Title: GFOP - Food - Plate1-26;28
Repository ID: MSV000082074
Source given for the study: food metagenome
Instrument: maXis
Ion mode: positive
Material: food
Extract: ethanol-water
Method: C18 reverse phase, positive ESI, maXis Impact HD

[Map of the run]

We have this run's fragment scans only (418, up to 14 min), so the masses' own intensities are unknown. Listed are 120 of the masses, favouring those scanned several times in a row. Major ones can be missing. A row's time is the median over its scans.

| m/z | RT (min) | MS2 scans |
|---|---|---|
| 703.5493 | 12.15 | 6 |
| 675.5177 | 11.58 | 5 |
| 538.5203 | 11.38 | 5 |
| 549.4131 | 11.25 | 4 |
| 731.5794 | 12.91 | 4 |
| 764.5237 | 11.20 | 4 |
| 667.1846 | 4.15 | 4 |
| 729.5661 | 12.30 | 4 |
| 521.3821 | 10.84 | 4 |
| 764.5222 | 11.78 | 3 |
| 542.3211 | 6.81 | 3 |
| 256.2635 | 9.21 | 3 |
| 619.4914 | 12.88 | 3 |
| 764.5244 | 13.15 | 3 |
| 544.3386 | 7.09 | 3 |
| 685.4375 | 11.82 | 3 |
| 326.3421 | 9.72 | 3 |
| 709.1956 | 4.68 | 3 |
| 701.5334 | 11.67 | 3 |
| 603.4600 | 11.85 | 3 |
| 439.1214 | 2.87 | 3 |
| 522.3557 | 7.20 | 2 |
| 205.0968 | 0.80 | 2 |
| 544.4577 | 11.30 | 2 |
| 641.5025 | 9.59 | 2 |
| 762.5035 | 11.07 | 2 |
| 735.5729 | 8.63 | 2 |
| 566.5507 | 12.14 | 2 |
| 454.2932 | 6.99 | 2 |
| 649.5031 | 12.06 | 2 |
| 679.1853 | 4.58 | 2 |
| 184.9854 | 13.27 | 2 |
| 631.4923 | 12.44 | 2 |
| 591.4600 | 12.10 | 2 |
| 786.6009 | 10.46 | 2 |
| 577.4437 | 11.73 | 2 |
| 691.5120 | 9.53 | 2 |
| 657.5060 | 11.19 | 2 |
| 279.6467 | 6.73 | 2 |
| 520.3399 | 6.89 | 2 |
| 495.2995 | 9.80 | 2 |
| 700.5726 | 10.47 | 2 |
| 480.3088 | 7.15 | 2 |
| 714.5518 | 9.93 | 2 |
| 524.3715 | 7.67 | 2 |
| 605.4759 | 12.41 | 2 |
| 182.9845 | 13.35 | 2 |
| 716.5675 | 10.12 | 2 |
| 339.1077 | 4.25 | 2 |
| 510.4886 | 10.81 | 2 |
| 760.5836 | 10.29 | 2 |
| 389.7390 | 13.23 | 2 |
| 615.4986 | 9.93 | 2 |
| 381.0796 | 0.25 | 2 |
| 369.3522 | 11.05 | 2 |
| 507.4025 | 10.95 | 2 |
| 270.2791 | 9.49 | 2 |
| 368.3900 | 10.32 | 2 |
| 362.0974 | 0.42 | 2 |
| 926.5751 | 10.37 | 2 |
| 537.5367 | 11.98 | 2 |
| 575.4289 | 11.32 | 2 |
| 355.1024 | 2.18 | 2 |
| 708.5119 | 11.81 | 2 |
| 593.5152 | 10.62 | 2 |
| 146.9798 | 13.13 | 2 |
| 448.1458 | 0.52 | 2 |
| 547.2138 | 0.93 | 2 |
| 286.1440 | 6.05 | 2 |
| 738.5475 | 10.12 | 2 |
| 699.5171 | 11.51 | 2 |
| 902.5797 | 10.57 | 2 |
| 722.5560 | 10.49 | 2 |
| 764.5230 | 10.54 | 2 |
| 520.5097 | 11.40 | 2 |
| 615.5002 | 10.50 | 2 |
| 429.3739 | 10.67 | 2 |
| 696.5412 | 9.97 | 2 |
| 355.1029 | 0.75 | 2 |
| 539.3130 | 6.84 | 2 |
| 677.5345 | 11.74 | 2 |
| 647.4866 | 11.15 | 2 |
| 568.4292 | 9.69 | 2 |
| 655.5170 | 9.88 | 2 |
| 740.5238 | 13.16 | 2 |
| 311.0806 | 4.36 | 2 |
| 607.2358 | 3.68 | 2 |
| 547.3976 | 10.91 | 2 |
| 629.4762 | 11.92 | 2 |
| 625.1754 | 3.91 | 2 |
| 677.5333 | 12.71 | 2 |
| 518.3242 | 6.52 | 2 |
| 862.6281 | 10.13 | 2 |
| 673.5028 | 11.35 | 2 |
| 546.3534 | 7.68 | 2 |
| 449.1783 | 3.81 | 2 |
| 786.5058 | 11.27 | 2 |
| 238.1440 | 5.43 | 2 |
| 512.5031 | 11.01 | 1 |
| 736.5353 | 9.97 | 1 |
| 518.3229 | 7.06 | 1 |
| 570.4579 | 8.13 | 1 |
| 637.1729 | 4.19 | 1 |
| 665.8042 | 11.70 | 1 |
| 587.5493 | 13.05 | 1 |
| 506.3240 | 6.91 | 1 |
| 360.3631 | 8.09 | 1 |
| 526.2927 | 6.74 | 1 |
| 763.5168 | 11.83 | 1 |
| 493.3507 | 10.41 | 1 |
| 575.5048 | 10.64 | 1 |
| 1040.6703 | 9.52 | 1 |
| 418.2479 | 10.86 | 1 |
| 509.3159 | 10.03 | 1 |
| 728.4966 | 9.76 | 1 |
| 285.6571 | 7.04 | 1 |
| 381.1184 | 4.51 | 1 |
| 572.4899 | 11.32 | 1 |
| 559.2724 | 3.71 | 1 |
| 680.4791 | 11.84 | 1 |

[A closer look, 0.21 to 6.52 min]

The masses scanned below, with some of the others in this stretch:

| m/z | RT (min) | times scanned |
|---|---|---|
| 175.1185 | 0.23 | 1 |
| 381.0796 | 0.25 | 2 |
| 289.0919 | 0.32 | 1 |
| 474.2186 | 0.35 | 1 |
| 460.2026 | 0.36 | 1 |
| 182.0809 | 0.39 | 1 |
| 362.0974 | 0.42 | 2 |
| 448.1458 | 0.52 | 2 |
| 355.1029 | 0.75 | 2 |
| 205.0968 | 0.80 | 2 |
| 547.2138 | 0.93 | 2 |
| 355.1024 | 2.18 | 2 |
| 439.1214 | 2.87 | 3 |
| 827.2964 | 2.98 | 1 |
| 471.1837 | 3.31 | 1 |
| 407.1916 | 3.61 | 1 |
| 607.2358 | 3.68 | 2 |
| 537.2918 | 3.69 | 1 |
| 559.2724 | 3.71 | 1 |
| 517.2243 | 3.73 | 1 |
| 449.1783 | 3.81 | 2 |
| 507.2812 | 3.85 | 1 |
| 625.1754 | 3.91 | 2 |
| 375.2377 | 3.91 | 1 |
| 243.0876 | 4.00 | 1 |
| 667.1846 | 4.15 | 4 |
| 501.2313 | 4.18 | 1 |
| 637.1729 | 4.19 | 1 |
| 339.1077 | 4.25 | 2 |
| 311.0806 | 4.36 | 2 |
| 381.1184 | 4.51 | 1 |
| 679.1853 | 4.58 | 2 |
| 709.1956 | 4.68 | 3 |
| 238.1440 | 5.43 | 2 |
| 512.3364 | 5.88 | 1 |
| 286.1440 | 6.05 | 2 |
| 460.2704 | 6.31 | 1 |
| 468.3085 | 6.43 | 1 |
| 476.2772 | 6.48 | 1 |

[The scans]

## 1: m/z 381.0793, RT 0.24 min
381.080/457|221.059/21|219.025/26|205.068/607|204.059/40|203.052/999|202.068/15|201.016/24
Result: Tentative composition C15H18NaO10+. This scan alone may not settle the call.

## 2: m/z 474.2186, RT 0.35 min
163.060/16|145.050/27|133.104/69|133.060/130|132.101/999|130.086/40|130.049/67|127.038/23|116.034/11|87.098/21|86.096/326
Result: By mass alone: 132.101 C6H14NO2+, 130.049 C5H8NO3+, 86.096 C5H12N+. Often a marker: 86.096 (leucine or isoleucine immonium); isomers are possible.

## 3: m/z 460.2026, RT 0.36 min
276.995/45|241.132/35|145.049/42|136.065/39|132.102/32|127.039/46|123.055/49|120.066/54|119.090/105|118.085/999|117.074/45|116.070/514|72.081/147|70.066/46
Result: By mass alone: 118.085 C5H12NO2+, 116.070 C5H10NO2+, 72.081 C4H10N+.

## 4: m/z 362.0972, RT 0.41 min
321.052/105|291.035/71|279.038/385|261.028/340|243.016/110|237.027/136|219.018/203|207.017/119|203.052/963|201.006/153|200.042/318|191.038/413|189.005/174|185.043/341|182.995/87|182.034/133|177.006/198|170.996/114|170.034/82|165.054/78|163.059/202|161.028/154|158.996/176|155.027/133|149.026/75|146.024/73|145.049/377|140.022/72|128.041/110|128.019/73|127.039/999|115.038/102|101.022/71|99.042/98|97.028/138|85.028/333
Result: Mass differences fit C6H12O6 to 182.034. By mass alone: 127.039 C6H7O3+, 115.038 C5H7O3+, 85.028 C4H5O2+.

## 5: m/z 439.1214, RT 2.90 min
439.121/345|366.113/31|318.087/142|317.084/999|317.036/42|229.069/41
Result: [M+Na]+ of C18H24O11; a weak lead is O=C(OC1OC(COC2OCC(O)C(O)C2O)C(O)C(O)C1O)c1ccccc1 or something close to it. Likely class: Organooxygen compounds.
Chance of each structure for C18H24O11 [M+Na]+:
O=C(OC1OC(COC2OCC(O)C(O)C2O)C(O)C(O)C1O)c1ccccc1 (0.31)
Paeonicluside, O=Cc1ccccc1OC1OC(COC2OCC(O)C(O)C2O)C(O)C(O)C1O (0.05)
O=C(OC1OC(COC2OCC(O)(CO)C2O)C(O)C(O)C1O)c1ccccc1 (in silico) (0.04)
other (0.60)

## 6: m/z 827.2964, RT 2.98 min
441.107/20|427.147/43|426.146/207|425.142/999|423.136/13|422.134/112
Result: Tentative composition C36H52NaO20+. Another ion of the same compound would help confirm this.

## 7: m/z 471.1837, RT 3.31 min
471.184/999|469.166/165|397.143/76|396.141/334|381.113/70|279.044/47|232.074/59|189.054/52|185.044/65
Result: Tentative composition C20H32NaO11+. This scan alone may not settle the call.

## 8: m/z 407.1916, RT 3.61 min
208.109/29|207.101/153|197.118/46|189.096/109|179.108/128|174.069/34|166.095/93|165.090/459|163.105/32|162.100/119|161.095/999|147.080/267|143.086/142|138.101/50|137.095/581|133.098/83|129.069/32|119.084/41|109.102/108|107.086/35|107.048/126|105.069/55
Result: Likely formula C18H30O10 ([M+H]+, ion C18H31O10+). This scan alone may not settle the call.

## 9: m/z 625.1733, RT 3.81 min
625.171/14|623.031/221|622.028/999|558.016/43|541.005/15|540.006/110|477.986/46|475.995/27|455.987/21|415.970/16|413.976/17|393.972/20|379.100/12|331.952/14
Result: Composition C28H33O16+; not identified further. Some main peaks are unassigned, so the spectrum may be mixed.

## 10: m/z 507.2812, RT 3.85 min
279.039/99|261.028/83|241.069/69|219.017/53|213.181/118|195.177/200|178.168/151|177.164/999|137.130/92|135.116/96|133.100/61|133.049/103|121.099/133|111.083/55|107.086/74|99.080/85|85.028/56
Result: By mass alone: 135.116 C10H15+, 133.100 C10H13+, 99.080 C6H11O+, 85.028 C4H5O2+.

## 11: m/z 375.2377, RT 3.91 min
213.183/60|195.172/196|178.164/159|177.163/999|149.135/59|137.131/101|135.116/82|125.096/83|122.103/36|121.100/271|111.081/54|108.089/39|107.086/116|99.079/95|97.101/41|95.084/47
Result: Assigned product ions: 177.163 C13H21+, 121.100 C9H13+, 107.086 C8H11+. [M+H]+ of C19H34O7; a weak lead is Tsangane L 3-glucoside, CC1=C(CCC(C)O)C(C)(C)CC(OC2OC(CO)C(O)C(O)C2O)C1 or something close to it.
Chance of each structure for C19H34O7 [M+H]+:
Tsangane L 3-glucoside, CC1=C(CCC(C)O)C(C)(C)CC(OC2OC(CO)C(O)C(O)C2O)C1 (0.34)
CC1=C(CCC(C)OC2OC(CO)C(O)C(O)C2O)C(C)(C)CC(O)C1 (0.12)
other (0.54)

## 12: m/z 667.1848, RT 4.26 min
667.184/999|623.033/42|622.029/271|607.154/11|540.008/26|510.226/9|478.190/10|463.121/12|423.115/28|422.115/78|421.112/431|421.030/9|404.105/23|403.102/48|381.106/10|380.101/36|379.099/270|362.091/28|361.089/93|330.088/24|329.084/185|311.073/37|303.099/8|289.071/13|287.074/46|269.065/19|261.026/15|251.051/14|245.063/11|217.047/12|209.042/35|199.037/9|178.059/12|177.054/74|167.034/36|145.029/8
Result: Fragment formulas: 421.112 C20H21O10+, 379.099 C16H20NaO9+. [M+Na]+ of C28H36O17; a weak lead is COc1cc(C=CC(=O)OC2C(O)C(CO)OC2(COC(C)=O)OC2OC(COC(C)=O)C(O)C(O)C2OC(C)=O)ccc1O or something close to it. Likely class: Carboxylic acids and derivatives.

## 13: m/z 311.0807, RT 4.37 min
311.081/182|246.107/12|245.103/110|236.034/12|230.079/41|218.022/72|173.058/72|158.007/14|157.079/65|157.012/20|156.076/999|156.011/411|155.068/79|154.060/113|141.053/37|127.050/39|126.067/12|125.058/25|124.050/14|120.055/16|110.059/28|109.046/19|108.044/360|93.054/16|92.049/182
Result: Peaks explained: 245.103 C12H13N4O2+, 156.076 C6H10N3O2+, 156.011 C6H6NO2S+, 154.060 C6H8N3O2+, 108.044 C6H6NO+, 92.049 C6H6N+. [M+H]+ of C12H14N4O4S, probably Sulfadimethoxine, COc1cc(NS(=O)(=O)c2ccc(N)cc2)nc(OC)n1.
Chance of each structure for C12H14N4O4S [M+H]+:
Sulfadimethoxine, COc1cc(NS(=O)(=O)c2ccc(N)cc2)nc(OC)n1 (0.79)
sulphamoprine, COc1cc(OC)nc(NS(=O)(=O)c2ccc(N)cc2)n1 (0.09)
Sulfadoxine, COc1ncnc(NS(=O)(=O)c2ccc(N)cc2)c1OC (0.05)
other (0.07)

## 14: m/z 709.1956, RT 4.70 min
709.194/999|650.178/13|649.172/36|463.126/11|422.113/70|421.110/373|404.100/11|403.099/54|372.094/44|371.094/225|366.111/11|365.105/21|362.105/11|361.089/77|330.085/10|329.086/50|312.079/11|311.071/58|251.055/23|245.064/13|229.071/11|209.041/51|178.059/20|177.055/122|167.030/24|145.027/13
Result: Peaks explained: 403.099 C18H20NaO9+, 371.094 C14H20NaO10+, 177.055 C10H9O3+. [M+Na]+ of C30H38O18; a weak lead is COc1cc(C=CC(=O)OC2C(O)C(CO)OC2(COC(C)=O)OC2OC(COC(C)=O)C(O)C(OC(C)=O)C2OC(C)=O)ccc1O or something close to it.
Chance of each structure for C30H38O18 [M+Na]+:
COc1cc(C=CC(=O)OC2C(O)C(CO)OC2(COC(C)=O)OC2OC(COC(C)=O)C(O)C(OC(C)=O)C2OC(C)=O)ccc1O (0.20)
COc1cc(C=CC(=O)OCC2OC(COC(C)=O)(OC3OC(COC(C)=O)C(OC(C)=O)C(O)C3OC(C)=O)C(O)C2O)ccc1O (0.13)
COc1cc(C=CC(=O)OC2C(O)C(CO)OC2(COC(C)=O)OC2OC(COC(C)=O)C(OC(C)=O)C(O)C2OC(C)=O)ccc1O (in silico) (0.05)
COc1cc(C=CC(=O)OC2C(O)C(CO)OC2(COC(C)=O)OC2OC(COC(C)=O)C(OC(C)=O)C(OC(C)=O)C2O)ccc1O (in silico) (0.04)
other (0.58)

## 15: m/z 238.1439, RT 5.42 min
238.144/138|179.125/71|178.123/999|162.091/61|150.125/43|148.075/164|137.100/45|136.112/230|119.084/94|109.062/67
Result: Mass differences fit C2H4O2 to 178.123. Likely formula C13H19NO3 ([M+H]+, ion C13H20NO3+). This scan alone may not settle the call.

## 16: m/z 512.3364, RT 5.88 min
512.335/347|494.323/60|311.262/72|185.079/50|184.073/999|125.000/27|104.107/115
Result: A weak lead: LPC 16:0;O, C24H50NO8P, [M+H]+.

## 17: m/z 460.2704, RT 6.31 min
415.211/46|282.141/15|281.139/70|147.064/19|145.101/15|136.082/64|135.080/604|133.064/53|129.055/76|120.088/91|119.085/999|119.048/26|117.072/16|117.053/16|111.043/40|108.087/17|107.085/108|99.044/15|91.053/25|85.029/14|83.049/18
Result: Tentative composition C26H38NO6+. This scan alone may not settle the call.

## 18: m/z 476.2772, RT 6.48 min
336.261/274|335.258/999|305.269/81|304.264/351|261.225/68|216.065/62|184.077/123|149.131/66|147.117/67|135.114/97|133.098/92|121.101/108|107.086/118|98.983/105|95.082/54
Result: Mass differences fit C2H8NO4P to 335.258. Composition C23H43NO7P+; not identified further. Likely class: Glycerophospholipids. This scan alone may not settle the call.

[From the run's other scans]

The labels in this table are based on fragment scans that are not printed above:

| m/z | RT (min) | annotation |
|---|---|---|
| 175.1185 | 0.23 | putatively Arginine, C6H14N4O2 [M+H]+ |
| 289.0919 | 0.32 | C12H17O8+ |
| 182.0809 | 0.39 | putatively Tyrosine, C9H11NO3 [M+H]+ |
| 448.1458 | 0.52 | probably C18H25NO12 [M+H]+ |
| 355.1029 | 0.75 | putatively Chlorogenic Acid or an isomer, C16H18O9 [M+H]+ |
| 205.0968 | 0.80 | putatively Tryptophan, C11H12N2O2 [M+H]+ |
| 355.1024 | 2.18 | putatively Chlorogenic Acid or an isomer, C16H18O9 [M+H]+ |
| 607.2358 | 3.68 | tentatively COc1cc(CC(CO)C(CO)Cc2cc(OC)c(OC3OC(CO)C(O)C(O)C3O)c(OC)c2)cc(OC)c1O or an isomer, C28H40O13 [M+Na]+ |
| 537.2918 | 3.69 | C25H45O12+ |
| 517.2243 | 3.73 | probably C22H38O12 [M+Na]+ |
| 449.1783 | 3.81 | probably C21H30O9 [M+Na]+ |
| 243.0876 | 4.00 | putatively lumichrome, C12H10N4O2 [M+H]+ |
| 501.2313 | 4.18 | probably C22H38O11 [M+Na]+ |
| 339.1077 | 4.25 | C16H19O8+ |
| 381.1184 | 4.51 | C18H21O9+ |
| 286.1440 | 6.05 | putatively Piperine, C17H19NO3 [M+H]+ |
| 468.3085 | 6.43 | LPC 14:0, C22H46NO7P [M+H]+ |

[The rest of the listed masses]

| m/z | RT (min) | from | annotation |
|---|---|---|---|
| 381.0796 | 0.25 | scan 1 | tentatively C15H18NaO10+ |
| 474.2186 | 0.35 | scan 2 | unlabelled |
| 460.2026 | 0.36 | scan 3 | unlabelled |
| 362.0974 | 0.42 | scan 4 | unlabelled |
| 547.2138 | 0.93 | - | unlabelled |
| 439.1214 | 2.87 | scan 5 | tentatively O=C(OC1OC(COC2OCC(O)C(O)C2O)C(O)C(O)C1O)c1ccccc1 or an isomer, C18H24O11 [M+Na]+ |
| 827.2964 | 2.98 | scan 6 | tentatively C36H52NaO20+ |
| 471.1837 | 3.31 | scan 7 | tentatively C20H32NaO11+ |
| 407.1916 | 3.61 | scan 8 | probably C18H30O10 [M+H]+ |
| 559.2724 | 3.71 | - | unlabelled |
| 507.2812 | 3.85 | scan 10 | unlabelled |
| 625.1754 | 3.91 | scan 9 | probably C28H33O16+ (the spectrum may be mixed) |
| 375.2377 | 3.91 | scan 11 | tentatively Tsangane L 3-glucoside or an isomer, C19H34O7 [M+H]+ |
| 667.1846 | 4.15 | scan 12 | tentatively COc1cc(C=CC(=O)OC2C(O)C(CO)OC2(COC(C)=O)OC2OC(COC(C)=O)C(O)C(O)C2OC(C)=O)ccc1O or an isomer, C28H36O17 [M+Na]+ |
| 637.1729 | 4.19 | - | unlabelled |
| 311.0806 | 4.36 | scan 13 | likely Sulfadimethoxine, C12H14N4O4S [M+H]+, often an added standard |
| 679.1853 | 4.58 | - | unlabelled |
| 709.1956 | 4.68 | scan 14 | tentatively COc1cc(C=CC(=O)OC2C(O)C(CO)OC2(COC(C)=O)OC2OC(COC(C)=O)C(O)C(OC(C)=O)C2OC(C)=O)ccc1O or an isomer, C30H38O18 [M+Na]+ |
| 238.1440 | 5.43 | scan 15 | probably C13H19NO3 [M+H]+ |
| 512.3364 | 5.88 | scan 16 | tentatively LPC 16:0;O, C24H50NO8P [M+H]+ |
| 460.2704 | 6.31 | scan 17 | tentatively C26H38NO6+ |
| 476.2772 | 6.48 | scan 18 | probably C23H43NO7P+ |